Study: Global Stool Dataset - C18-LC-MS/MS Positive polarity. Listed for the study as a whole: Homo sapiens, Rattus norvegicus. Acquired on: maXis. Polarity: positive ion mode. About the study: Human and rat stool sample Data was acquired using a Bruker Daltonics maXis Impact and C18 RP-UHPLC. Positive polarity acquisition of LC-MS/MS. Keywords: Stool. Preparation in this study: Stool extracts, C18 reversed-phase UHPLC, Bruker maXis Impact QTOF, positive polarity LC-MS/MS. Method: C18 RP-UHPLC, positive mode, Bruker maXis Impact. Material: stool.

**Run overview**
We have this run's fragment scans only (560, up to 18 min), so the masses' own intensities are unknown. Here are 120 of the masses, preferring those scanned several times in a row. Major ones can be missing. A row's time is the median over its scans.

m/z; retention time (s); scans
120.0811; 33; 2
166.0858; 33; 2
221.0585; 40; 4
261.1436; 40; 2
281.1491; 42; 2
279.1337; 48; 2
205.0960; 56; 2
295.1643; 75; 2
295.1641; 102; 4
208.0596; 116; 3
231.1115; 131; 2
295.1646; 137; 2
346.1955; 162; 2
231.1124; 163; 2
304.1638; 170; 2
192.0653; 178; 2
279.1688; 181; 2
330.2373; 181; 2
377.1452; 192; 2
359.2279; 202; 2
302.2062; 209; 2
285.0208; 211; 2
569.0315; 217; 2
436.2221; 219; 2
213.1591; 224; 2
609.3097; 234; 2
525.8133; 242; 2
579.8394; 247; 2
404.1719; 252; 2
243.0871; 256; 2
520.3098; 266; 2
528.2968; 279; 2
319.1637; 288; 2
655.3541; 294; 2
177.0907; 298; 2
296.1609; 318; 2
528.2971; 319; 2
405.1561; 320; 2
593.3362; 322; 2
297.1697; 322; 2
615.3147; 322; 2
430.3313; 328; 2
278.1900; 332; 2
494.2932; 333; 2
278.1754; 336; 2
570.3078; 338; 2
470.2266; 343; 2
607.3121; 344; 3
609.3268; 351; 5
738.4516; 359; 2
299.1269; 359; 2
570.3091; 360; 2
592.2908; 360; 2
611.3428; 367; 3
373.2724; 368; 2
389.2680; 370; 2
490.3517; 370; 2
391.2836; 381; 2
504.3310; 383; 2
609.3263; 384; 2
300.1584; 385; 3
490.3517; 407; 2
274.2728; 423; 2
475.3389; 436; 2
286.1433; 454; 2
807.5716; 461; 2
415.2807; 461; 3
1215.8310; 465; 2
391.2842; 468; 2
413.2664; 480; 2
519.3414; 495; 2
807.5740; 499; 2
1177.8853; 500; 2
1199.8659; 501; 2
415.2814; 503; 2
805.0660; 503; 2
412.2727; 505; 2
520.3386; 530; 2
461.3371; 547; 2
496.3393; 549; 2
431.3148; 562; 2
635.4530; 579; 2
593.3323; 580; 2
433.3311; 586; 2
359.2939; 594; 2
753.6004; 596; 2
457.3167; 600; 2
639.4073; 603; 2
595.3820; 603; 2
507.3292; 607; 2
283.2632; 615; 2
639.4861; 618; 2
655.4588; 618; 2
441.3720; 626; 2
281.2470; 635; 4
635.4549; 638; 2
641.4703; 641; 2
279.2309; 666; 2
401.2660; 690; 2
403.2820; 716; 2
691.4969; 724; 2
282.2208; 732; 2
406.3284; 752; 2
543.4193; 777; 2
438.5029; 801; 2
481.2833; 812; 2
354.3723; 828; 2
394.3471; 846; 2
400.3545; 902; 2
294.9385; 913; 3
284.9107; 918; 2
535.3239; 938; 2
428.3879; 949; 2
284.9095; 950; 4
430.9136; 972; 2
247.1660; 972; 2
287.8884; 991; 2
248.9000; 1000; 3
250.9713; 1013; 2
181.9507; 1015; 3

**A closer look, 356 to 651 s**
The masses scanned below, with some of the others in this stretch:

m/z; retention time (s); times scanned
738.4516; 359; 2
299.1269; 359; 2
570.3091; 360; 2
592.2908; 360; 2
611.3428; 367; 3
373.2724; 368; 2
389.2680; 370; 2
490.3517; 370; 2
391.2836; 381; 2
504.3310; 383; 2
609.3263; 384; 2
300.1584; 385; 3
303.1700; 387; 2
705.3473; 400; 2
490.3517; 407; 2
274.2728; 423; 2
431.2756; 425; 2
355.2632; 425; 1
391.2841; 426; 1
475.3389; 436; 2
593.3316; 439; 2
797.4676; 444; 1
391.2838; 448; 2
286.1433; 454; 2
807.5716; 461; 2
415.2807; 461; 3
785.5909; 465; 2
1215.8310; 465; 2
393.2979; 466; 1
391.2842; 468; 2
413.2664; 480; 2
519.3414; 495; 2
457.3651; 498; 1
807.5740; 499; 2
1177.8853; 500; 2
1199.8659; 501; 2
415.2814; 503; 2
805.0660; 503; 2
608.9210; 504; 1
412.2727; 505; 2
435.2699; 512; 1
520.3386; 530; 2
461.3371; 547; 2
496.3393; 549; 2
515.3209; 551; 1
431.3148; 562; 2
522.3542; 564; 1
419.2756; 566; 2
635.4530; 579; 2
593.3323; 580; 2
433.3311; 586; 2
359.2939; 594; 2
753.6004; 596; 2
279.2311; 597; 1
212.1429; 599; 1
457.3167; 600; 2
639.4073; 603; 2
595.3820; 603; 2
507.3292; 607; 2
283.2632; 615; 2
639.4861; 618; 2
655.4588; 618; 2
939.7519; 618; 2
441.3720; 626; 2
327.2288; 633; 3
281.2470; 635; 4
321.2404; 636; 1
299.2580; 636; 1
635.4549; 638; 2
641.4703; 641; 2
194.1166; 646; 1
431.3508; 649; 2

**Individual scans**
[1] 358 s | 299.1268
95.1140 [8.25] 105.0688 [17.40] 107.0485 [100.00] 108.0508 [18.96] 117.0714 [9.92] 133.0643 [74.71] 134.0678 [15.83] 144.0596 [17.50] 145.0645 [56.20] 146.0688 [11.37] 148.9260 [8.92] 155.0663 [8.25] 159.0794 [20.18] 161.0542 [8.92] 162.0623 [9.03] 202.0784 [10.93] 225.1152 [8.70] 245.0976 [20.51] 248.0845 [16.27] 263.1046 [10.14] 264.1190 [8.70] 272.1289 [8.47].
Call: Composition C18H19O4+; not identified further.
Candidates for C18H18O4 [M+H]+, with the chance of each: Enterolactone, O=C1OCC(Cc2cccc(O)c2)C1Cc1cccc(O)c1, p=0.11 | 3,4-bis[(4-hydroxyphenyl)methyl]oxolan-2-one, O=C1OCC(Cc2ccc(O)cc2)C1Cc1ccc(O)cc1, p=0.07 | something else, p=0.82
Assigned peaks: 105.0688 C8H9+ (C10H10O4 lost) | 107.0485 C7H7O+ (C11H12O3 lost) | 133.0643 C9H9O+ (C9H10O3 lost) | 145.0645 C10H9O+ (C8H10O3 lost) | 159.0794 C11H11O+ (C7H8O3 lost) | 202.0784 C16H10+• | 263.1046 C18H15O2+ (2 H2O lost)

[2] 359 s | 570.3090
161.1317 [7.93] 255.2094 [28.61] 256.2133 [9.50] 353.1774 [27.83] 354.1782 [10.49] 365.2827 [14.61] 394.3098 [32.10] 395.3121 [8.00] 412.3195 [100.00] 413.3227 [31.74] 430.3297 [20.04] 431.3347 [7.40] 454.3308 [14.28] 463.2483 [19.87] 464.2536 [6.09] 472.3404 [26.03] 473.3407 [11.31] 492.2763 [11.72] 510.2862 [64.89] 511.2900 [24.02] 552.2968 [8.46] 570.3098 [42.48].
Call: Ion C29H48NO8S+, likely [M+H]+ of C29H47NO8S; structure open. Likely class: Steroids and steroid derivatives.
Assigned peaks: 161.1317 C12H17+ | 255.2094 C19H27+ | 353.1774 C19H29O4S+ | 365.2827 C26H37O+ | 412.3195 C27H42NO2+ (C2H6O6S lost) | 430.3297 C27H44NO3+ (C2H4O5S lost) | 454.3308 C26H48NO3S+ (C3O5 lost) | 463.2483 C26H39O5S+ (C3H9NO3 lost) | 472.3404 C29H46NO4+ (H2O4S lost) | 492.2763 C27H42NO5S+ (C2H6O3 lost) | 510.2862 C27H44NO6S+ (C2H4O2 lost) | 552.2968 C29H46NO7S+ (H2O lost) | 570.3098 C29H48NO8S+ (precursor)

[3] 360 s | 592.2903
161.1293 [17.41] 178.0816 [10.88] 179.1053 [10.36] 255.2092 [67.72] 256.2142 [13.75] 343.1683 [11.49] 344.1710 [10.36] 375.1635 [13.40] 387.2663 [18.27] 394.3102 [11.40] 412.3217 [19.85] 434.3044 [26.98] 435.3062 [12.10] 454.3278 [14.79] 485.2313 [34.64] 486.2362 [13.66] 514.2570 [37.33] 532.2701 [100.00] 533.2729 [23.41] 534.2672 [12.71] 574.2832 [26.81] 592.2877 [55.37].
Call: Comes out with scan 2, and together they fit one molecule, C29H47NO8S, as [M+H]+ there and [M+Na]+ here. So this ion is probably C29H47NNaO8S+.
Assigned peaks: 178.0816 C11H14S+• | 179.1053 C11H15O2+ | 343.1683 C19H28NaO2S+ | 454.3278 C27H45NNaO3+ (C2H2O5S lost) | 592.2877 C29H47NNaO8S+ (precursor)

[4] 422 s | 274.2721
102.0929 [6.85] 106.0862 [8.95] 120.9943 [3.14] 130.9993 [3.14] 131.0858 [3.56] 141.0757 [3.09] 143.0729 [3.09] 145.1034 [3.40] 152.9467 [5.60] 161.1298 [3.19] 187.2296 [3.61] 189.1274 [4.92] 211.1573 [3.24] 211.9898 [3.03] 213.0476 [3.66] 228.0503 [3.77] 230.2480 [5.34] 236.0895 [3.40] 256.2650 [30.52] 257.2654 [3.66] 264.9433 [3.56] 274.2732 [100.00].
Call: Ion formula probably C16H36NO2+.

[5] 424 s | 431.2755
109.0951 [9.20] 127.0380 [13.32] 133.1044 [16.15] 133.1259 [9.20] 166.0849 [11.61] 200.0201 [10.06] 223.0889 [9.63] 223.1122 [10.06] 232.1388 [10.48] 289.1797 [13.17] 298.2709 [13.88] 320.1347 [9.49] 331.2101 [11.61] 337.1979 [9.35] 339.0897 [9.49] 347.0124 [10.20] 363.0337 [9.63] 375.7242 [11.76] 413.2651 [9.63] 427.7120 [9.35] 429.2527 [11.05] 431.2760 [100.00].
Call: Composition C24H40NaO5+; not identified further. This scan alone may not settle the call.

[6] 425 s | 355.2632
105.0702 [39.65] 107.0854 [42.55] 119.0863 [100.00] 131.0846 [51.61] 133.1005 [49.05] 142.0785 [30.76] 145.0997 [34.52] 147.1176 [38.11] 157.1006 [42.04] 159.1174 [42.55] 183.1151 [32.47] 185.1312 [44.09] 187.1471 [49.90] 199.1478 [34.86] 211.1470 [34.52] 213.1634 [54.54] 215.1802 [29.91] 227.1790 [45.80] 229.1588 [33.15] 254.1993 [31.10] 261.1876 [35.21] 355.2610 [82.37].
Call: Ion C24H35O2+, likely [M+H-2H2O]+ of C24H38O4; structure open. Likely class: Steroids and steroid derivatives.
Assigned peaks: 105.0702 C8H9+ | 107.0854 C8H11+ | 131.0846 C10H11+ | 133.1005 C10H13+ | 145.0997 C11H13+ | 157.1006 C12H13+ (C12H22O2 lost) | 159.1174 C12H15+ (C12H20O2 lost) | 183.1151 C14H15+ (C10H20O2 lost) | 185.1312 C14H17+ (C10H18O2 lost) | 187.1471 C14H19+ (C10H16O2 lost) | 199.1478 C15H19+ (C9H16O2 lost) | 211.1470 C16H19+ (C8H16O2 lost) | 213.1634 C16H21+ (C8H14O2 lost) | 215.1802 C16H23+ (C8H12O2 lost) | 227.1790 C17H23+ (C7H12O2 lost) | 229.1588 C16H21O+ (C8H14O lost) | 355.2610 C24H35O2+ (precursor)

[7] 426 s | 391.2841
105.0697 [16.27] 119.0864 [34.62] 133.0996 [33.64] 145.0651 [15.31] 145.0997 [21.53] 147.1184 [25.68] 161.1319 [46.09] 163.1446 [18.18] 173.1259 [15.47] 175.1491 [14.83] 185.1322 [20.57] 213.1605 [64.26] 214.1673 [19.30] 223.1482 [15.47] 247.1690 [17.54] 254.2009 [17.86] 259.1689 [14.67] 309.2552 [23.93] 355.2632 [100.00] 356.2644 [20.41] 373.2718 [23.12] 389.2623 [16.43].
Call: Composition C24H39O4+; not identified further.

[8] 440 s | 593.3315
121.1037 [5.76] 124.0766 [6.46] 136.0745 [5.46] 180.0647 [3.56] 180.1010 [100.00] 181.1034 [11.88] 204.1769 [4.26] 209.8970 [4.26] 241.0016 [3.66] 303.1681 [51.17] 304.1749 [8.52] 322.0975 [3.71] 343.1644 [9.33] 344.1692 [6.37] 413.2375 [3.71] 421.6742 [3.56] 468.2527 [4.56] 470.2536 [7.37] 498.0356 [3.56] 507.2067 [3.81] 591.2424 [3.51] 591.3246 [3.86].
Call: Tentatively Urobilinogen, CCC1=C(C)C(Cc2[nH]c(Cc3[nH]c(CC4NC(=O)C(C)=C4CC)c(C)c3CCC(=O)O)c(CCC(=O)O)c2C)NC1=O (C33H44N4O6, [M+H]+). Likely class: Tetrapyrroles and derivatives.
Candidates for C33H44N4O6 [M+H]+, with the chance of each: Urobilinogen, CCC1=C(C)C(Cc2[nH]c(Cc3[nH]c(CC4NC(=O)C(C)=C4CC)c(C)c3CCC(=O)O)c(CCC(=O)O)c2C)NC1=O, p=0.59 | CCC1=C(C)C(Cc2[nH]c(Cc3[nH]c(CC4NC(=O)C(CC)=C4C)c(C)c3CCC(=O)O)c(CCC(=O)O)c2C)NC1=O, p=0.06 | something else, p=0.35
Assigned peaks: 136.0745 C8H10NO+ | 180.1010 C10H14NO2+ | 303.1681 C17H23N2O3+ | 304.1749 C14H26NO6+ | 343.1644 C19H23N2O4+ | 468.2527 C31H34NO3+ | 470.2536 C27H36NO6+ (C6H9N3 lost)

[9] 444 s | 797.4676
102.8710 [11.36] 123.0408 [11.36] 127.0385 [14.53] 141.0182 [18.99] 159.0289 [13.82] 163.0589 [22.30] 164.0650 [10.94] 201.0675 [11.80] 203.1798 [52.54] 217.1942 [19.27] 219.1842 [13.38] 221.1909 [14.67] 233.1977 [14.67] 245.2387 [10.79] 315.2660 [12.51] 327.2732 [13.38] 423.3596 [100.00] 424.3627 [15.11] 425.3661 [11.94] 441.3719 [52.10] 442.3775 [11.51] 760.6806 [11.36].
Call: Composition C42H69O14+; not identified further.
Candidates for C42H68O14 [M+H]+, with the chance of each: Soyasaponin III, CC1(C)CC(O)C2(C)CCC3(C)C(=CCC4C5(C)CCC(OC6OC(C(=O)O)C(O)C(O)C6OC6OC(CO)C(O)C(O)C6O)C(C)(CO)C5CCC43C)C2C1, p=0.21 | CC1(C)CCC2(CO)C(O)CC3(C)C(=CCC4C5(C)CCC(OC6OC(C(=O)O)C(O)C(OC7OC(CO)C(O)C(O)C7O)C6O)C(C)(C)C5CCC43C)C2C1, p=0.12 | CC1(C)CC2C3=CCC4C5(C)CCC(OC6OC(C(=O)O)C(O)C(O)C6OC6OC(CO)C(O)C(O)C6O)C(C)(CO)C5CCC4(C)C3(C)CCC2(C)CC1O, p=0.05 | CC1(C)CCC2(CO)C(O)CC3(C)C(=CCC4C5(C)CCC(OC6OC(C(=O)O)C(O)C(O)C6OC6OC(CO)C(O)C(O)C6O)C(C)(C)C5CCC43C)C2C1, p=0.03 | something else, p=0.59
Assigned peaks: 127.0385 C6H7O3+ | 141.0182 C6H5O4+ | 159.0289 C6H7O5+ | 163.0589 C6H11O5+ | 203.1798 C15H23+ | 217.1942 C16H25+ | 315.2660 C22H35O+ | 423.3596 C30H47O+ | 441.3719 C30H49O2+

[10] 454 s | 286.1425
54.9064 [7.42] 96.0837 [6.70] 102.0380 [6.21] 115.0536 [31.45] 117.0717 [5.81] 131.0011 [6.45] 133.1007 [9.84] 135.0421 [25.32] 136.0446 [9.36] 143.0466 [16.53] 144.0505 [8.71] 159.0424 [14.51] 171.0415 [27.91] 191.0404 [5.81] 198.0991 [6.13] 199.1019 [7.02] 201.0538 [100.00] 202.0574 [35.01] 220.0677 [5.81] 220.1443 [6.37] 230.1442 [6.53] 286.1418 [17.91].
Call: Composition C17H20NO3+; not identified further.
Assigned peaks: 115.0536 C9H7+ (C8H13NO3 lost) | 133.1007 C10H13+ (C7H7NO3 lost) | 159.0424 C10H7O2+ (C7H13NO lost) | 201.0538 C12H9O3+ (C5H11N lost) | 286.1418 C17H20NO3+ (precursor)

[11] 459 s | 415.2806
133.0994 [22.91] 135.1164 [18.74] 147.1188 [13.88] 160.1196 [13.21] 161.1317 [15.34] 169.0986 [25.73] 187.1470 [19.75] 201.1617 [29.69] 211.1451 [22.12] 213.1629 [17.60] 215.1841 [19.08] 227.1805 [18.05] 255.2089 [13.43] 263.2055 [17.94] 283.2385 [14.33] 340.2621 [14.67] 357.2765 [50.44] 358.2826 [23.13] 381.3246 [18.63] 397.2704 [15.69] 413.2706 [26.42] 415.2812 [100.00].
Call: Ion formula probably C24H40NaO4+. Likely class: Steroids and steroid derivatives.
Candidates for C24H40O4 [M+Na]+, with the chance of each: Deoxycholic acid, CC(CCC(=O)O)C1CCC2C3CCC4CC(O)CCC4(C)C3CC(O)C12C, p=0.11 | ChenoDeoxyCholic acid, CC(CCC(=O)O)C1CCC2C3C(O)CC4CC(O)CCC4(C)C3CCC12C, p=0.03 | something else, p=0.86
Assigned peaks: 135.1164 C10H15+ | 161.1317 C12H17+ | 187.1470 C14H19+ | 213.1629 C16H21+ | 397.2704 C24H38NaO3+ (H2O lost) | 415.2812 C24H40NaO4+ (precursor)

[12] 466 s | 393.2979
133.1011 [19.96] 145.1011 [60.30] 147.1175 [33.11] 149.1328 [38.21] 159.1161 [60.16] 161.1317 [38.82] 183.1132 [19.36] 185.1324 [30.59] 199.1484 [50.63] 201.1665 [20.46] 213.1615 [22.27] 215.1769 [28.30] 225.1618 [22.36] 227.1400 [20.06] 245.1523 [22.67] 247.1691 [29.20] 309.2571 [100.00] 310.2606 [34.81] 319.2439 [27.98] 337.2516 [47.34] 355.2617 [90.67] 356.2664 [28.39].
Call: Tentatively Deoxycholic acid, CC(CCC(=O)O)C1CCC2C3CCC4CC(O)CCC4(C)C3CC(O)C12C or a related isomer (C24H40O4, [M+H]+).

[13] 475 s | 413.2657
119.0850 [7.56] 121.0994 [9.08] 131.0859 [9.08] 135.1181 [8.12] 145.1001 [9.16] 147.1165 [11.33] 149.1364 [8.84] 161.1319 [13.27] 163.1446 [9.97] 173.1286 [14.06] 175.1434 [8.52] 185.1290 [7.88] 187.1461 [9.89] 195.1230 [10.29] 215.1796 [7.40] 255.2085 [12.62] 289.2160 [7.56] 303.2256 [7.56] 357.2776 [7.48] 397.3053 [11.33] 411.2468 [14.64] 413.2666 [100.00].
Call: Ion C24H38NaO4+, likely [M+Na]+ of C24H38O4; structure open.

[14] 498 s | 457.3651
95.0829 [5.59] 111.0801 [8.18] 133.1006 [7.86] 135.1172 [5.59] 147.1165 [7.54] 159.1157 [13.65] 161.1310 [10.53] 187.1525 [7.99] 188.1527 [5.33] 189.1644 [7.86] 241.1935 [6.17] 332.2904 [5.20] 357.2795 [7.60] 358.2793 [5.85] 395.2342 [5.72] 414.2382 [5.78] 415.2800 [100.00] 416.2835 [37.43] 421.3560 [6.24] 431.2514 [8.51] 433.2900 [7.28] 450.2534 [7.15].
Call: Ion formula probably C30H49O3+. Some main peaks are unassigned, so the spectrum may be mixed.

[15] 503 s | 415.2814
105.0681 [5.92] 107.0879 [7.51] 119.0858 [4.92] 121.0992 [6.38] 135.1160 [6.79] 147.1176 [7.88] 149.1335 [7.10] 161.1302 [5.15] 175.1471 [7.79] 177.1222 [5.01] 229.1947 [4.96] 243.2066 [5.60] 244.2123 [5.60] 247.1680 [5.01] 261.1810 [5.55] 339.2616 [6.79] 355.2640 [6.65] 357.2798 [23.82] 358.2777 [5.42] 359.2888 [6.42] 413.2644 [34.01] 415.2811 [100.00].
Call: Composition C24H40NaO4+; not identified further. Likely class: Steroids and steroid derivatives.
Assigned peaks: 119.0858 C9H11+ | 135.1160 C10H15+ | 175.1471 C13H19+ | 229.1947 C17H25+ (C7H15NaO4 lost) | 247.1680 C16H23O2+ (C8H17NaO2 lost) | 261.1810 C15H26NaO2+ (C9H14O2 lost) | 355.2640 C24H35O2+ | 357.2798 C24H37O2+ | 359.2888 C22H40NaO2+ (C2O2 lost) | 415.2811 C24H40NaO4+ (precursor)

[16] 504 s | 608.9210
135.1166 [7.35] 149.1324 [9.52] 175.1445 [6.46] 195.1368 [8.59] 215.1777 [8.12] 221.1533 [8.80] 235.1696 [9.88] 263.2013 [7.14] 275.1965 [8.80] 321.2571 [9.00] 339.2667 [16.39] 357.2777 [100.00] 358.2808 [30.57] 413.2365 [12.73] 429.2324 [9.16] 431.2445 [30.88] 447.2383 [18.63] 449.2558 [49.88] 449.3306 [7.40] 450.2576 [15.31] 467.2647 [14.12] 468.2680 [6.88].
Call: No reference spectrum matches. No formula scored well. By mass alone: 149.1324 C11H17+, 135.1166 C10H15+.

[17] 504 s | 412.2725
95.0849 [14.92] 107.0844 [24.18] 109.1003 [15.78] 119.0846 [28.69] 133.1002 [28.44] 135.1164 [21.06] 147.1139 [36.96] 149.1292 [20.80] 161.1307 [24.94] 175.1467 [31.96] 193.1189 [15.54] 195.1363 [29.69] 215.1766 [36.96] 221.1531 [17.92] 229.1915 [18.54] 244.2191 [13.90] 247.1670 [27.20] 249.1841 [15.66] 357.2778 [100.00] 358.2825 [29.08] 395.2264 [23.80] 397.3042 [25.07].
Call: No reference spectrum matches. No formula scored well. By mass alone: 135.1164 C10H15+, 133.1002 C10H13+, 119.0846 C9H11+, 109.1003 C8H13+, 95.0849 C7H11+.

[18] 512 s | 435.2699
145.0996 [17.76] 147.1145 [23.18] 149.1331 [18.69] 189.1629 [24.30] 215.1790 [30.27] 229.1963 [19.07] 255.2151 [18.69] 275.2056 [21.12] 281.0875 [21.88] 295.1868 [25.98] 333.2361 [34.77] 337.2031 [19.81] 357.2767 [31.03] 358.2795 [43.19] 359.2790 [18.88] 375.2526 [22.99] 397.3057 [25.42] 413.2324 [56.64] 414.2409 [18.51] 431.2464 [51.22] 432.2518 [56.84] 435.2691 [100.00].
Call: Ion formula probably C23H40NaO6+. This spectrum alone may not be enough to confirm it.

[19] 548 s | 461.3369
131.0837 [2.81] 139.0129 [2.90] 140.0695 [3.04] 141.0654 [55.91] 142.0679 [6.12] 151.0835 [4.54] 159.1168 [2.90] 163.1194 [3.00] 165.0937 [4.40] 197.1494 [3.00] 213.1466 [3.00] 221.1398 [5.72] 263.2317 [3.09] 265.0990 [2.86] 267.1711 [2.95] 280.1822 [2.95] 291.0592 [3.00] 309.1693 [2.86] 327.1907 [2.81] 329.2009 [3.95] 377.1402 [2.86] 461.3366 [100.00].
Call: Ion formula probably C27H45N2O4+. This scan alone may not settle the call.
Assigned peaks: 139.0129 C5H3N2O3+ | 140.0695 C7H10NO2+ | 141.0654 C6H9N2O2+ | 159.1168 C12H15+ | 213.1466 C12H21O3+ | 263.2317 C13H31N2O3+ (C14H14O lost) | 267.1711 C14H23N2O3+ (C13H22O lost) | 461.3366 C27H45N2O4+ (precursor)

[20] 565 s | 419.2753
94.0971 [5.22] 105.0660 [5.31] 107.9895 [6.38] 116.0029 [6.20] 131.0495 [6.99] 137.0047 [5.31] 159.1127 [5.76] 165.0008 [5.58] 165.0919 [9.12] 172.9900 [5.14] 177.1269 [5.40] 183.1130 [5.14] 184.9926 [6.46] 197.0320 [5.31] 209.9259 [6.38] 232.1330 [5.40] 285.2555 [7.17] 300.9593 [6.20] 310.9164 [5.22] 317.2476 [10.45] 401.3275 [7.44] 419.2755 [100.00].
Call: Ion formula probably C25H39O5+. This scan alone may not settle the call.

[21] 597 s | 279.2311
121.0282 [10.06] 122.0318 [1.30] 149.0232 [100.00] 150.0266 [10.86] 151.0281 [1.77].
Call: Ion formula probably C18H31O2+. This ion alone may not settle the call. Some main peaks are unassigned, so the spectrum may be mixed.

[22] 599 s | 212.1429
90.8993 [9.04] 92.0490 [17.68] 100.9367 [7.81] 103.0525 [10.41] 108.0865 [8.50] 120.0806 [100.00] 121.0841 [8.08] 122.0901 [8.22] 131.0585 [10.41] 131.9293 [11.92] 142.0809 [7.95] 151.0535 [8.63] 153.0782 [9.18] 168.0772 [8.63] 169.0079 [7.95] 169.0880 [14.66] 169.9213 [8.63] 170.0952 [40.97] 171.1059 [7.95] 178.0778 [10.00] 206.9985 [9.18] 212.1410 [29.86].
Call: Ion C15H18N+, likely [M+H]+ of C15H17N; structure open.
Candidates for C15H17N [M+H]+, with the chance of each: N-phenyl-4-propan-2-ylaniline, CC(C)c1ccc(Nc2ccccc2)cc1, p=0.23 | N-phenyl-3-propan-2-ylaniline, CC(C)c1cccc(Nc2ccccc2)c1, p=0.03 | something else, p=0.74
Assigned peaks: 92.0490 C6H6N+ (C9H12 lost) | 120.0806 C8H10N+ (C7H8 lost) | 169.0880 C12H11N+• | 170.0952 C12H12N+ (C3H6 lost) | 212.1410 C15H18N+ (precursor)

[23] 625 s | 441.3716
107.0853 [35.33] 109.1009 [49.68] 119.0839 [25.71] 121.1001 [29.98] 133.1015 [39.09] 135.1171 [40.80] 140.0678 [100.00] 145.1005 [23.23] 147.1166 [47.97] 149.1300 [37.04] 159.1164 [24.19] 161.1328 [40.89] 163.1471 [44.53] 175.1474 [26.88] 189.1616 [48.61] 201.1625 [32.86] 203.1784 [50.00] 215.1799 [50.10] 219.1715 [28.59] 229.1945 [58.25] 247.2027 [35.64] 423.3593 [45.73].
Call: Composition C30H49O2+; not identified further. Likely class: Prenol lipids.
Assigned peaks: 107.0853 C8H11+ | 109.1009 C8H13+ | 121.1001 C9H13+ | 133.1015 C10H13+ | 135.1171 C10H15+ | 145.1005 C11H13+ | 147.1166 C11H15+ | 159.1164 C12H15+ | 161.1328 C12H17+ | 163.1471 C12H19+ | 175.1474 C13H19+ | 201.1625 C15H21+ | 203.1784 C15H23+ | 215.1799 C16H23+ | 229.1945 C17H25+ | 423.3593 C30H47O+ (H2O lost)

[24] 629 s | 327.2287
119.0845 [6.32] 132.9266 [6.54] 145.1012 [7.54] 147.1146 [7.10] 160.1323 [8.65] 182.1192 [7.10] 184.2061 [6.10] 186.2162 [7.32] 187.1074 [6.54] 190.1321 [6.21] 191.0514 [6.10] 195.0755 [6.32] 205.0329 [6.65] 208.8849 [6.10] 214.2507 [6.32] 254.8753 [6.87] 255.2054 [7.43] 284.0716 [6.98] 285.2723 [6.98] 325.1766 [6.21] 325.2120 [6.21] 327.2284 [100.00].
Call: Ion formula probably C20H32NaO2+.

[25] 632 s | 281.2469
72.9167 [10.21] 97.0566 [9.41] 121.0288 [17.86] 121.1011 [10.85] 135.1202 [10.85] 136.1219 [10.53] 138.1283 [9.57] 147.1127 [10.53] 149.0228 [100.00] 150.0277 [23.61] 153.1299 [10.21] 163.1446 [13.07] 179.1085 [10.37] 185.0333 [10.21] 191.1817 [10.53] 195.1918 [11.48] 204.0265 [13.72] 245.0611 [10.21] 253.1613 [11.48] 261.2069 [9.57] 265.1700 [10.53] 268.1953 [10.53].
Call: Ion formula probably C18H33O2+. Some main peaks are unassigned, so the spectrum may be mixed.

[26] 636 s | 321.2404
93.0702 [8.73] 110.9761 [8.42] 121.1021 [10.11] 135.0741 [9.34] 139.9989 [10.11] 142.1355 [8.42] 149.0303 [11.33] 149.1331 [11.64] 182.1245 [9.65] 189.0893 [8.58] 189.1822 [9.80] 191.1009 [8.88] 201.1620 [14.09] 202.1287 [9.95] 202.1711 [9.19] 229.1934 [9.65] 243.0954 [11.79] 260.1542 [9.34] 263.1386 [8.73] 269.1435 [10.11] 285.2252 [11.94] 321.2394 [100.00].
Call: Ion formula probably C18H34NaO3+. This ion alone may not settle the call.

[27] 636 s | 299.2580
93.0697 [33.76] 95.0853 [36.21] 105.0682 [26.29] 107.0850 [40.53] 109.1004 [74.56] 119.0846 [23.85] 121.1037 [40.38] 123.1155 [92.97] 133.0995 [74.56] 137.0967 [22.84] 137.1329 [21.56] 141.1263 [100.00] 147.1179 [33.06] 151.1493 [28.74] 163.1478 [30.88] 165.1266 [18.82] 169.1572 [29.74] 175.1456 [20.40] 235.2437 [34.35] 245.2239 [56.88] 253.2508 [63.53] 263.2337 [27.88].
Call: Tentatively 10-Oxooctadecanoic acid, CCCCCCCCC(=O)CCCCCCCCC(=O)O (C18H34O3, [M+H]+). Likely class: Fatty Acyls.
Candidates for C18H34O3 [M+H]+, with the chance of each: 10-Oxooctadecanoic acid, CCCCCCCCC(=O)CCCCCCCCC(=O)O, p=0.62 | FA 18:1+1O, CCCCCCCCC1OC1CCCCCCCC(=O)O, p=0.04 | something else, p=0.34
Assigned peaks: 93.0697 C7H9+ | 95.0853 C7H11+ | 107.0850 C8H11+ | 109.1004 C8H13+ (C10H22O3 lost) | 119.0846 C9H11+ | 123.1155 C9H15+ (C9H20O3 lost) | 137.0967 C9H13O+ | 137.1329 C10H17+ (C8H18O3 lost) | 141.1263 C9H17O+ (C9H18O2 lost) | 163.1478 C12H19+ | 169.1572 C11H21O+ (C7H14O2 lost) | 245.2239 C18H29+ (3 H2O lost) | 253.2508 C17H33O+ (CH2O2 lost)

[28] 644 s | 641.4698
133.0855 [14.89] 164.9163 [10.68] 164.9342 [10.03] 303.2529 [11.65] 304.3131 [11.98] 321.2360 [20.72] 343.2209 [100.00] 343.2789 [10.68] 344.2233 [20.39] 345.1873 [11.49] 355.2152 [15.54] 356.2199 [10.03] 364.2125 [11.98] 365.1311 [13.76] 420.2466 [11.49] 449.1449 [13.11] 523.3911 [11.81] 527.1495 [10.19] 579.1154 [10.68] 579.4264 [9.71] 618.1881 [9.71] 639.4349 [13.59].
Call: Ion formula probably C38H66NaO6+. This scan alone may not settle the call.

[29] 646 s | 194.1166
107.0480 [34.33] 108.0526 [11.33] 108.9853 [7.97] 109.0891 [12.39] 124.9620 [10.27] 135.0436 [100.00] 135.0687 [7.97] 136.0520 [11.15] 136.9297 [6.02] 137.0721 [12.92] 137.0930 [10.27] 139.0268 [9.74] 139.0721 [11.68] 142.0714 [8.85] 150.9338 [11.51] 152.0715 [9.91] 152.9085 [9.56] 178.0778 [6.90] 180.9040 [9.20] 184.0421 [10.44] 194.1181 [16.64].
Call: Ion C11H16NO2+, likely [M+H]+ of C11H15NO2; structure open.
Assigned peaks: 107.0480 C7H7O+ (C4H9NO lost) | 135.0436 C8H7O2+ (C3H9N lost) | 136.0520 C8H8O2+• | 194.1181 C11H16NO2+ (precursor)

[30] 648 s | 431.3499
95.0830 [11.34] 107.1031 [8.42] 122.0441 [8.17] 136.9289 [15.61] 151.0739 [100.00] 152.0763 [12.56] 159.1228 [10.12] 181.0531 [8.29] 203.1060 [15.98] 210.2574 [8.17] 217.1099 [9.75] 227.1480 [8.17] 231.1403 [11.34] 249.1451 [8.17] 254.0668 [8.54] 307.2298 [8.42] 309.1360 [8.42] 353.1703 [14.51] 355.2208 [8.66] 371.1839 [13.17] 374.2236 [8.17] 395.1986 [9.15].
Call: Ion formula probably C28H47O3+.
Assigned peaks: 151.0739 C9H11O2+ | 203.1060 C13H15O2+

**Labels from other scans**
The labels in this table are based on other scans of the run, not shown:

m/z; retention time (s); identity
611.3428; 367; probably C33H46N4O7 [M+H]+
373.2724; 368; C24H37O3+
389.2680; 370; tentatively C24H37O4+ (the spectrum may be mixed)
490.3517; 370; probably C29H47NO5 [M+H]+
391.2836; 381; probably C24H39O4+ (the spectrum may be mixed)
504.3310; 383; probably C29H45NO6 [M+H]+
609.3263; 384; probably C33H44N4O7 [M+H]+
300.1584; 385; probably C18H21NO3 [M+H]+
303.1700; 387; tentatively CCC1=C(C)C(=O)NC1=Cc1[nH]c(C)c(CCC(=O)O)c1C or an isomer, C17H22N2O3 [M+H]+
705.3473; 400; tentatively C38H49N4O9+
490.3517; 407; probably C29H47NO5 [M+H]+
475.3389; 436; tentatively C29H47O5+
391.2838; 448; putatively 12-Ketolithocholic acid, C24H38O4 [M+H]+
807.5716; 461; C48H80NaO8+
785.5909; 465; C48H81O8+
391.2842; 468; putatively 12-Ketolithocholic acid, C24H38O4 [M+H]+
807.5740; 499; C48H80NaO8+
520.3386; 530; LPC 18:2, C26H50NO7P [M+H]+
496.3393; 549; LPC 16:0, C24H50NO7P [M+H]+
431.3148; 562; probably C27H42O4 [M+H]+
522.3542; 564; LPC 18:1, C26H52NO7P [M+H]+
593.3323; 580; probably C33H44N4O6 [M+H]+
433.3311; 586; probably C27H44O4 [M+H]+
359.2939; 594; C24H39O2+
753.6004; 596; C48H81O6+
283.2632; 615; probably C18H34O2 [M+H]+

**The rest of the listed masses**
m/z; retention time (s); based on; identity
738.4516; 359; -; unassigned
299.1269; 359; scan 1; C18H19O4+
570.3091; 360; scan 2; probably C29H47NO8S [M+H]+
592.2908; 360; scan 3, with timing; probably [M+Na]+ of the molecule that gives 570.3091 (C29H47NO8S)
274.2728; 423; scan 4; tentatively C16H36NO2+
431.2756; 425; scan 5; probably C24H40NaO5+
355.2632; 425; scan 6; probably C24H38O4 [M+H-2H2O]+
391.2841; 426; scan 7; probably C24H39O4+
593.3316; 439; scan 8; tentatively Urobilinogen, C33H44N4O6 [M+H]+
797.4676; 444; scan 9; C42H69O14+
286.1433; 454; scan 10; C17H20NO3+
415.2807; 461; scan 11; tentatively C24H40NaO4+
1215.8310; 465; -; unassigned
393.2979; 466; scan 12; tentatively Deoxycholic acid or an isomer, C24H40O4 [M+H]+
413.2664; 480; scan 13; probably C24H38O4 [M+Na]+
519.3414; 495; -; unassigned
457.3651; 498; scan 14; tentatively C30H49O3+ (the spectrum may be mixed)
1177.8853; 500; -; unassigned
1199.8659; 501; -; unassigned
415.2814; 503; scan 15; C24H40NaO4+
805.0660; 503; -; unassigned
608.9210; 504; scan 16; unassigned
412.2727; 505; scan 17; unassigned
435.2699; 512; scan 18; tentatively C23H40NaO6+
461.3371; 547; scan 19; tentatively C27H45N2O4+
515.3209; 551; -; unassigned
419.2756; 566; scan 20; tentatively C25H39O5+
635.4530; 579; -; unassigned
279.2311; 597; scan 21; tentatively C18H31O2+ (the spectrum may be mixed)
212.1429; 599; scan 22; probably C15H17N [M+H]+
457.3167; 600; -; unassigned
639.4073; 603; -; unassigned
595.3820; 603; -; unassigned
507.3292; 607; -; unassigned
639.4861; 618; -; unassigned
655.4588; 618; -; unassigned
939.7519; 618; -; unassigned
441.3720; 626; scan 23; C30H49O2+
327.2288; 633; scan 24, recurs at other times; tentatively C20H32NaO2+ (perhaps background, or a peak's tail)
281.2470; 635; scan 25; tentatively C18H33O2+ (the spectrum may be mixed)
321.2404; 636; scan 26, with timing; probably [M+Na]+ of the molecule that gives 299.2580 (tentatively 10-Oxooctadecanoic acid)
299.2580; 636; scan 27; tentatively 10-Oxooctadecanoic acid, C18H34O3 [M+H]+
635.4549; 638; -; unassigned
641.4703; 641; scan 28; tentatively C38H66NaO6+
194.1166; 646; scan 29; probably C11H15NO2 [M+H]+
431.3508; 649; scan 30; tentatively C28H47O3+

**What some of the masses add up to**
- At 360 s, 2 masses probably come from one molecule, C29H47NO8S: 570.3091 [M+H]+ and 592.2908 [M+Na]+.
- At 636 s, 2 masses probably come from one molecule, tentatively 10-Oxooctadecanoic acid (C18H34O3): 299.2580 [M+H]+ and 321.2404 [M+Na]+.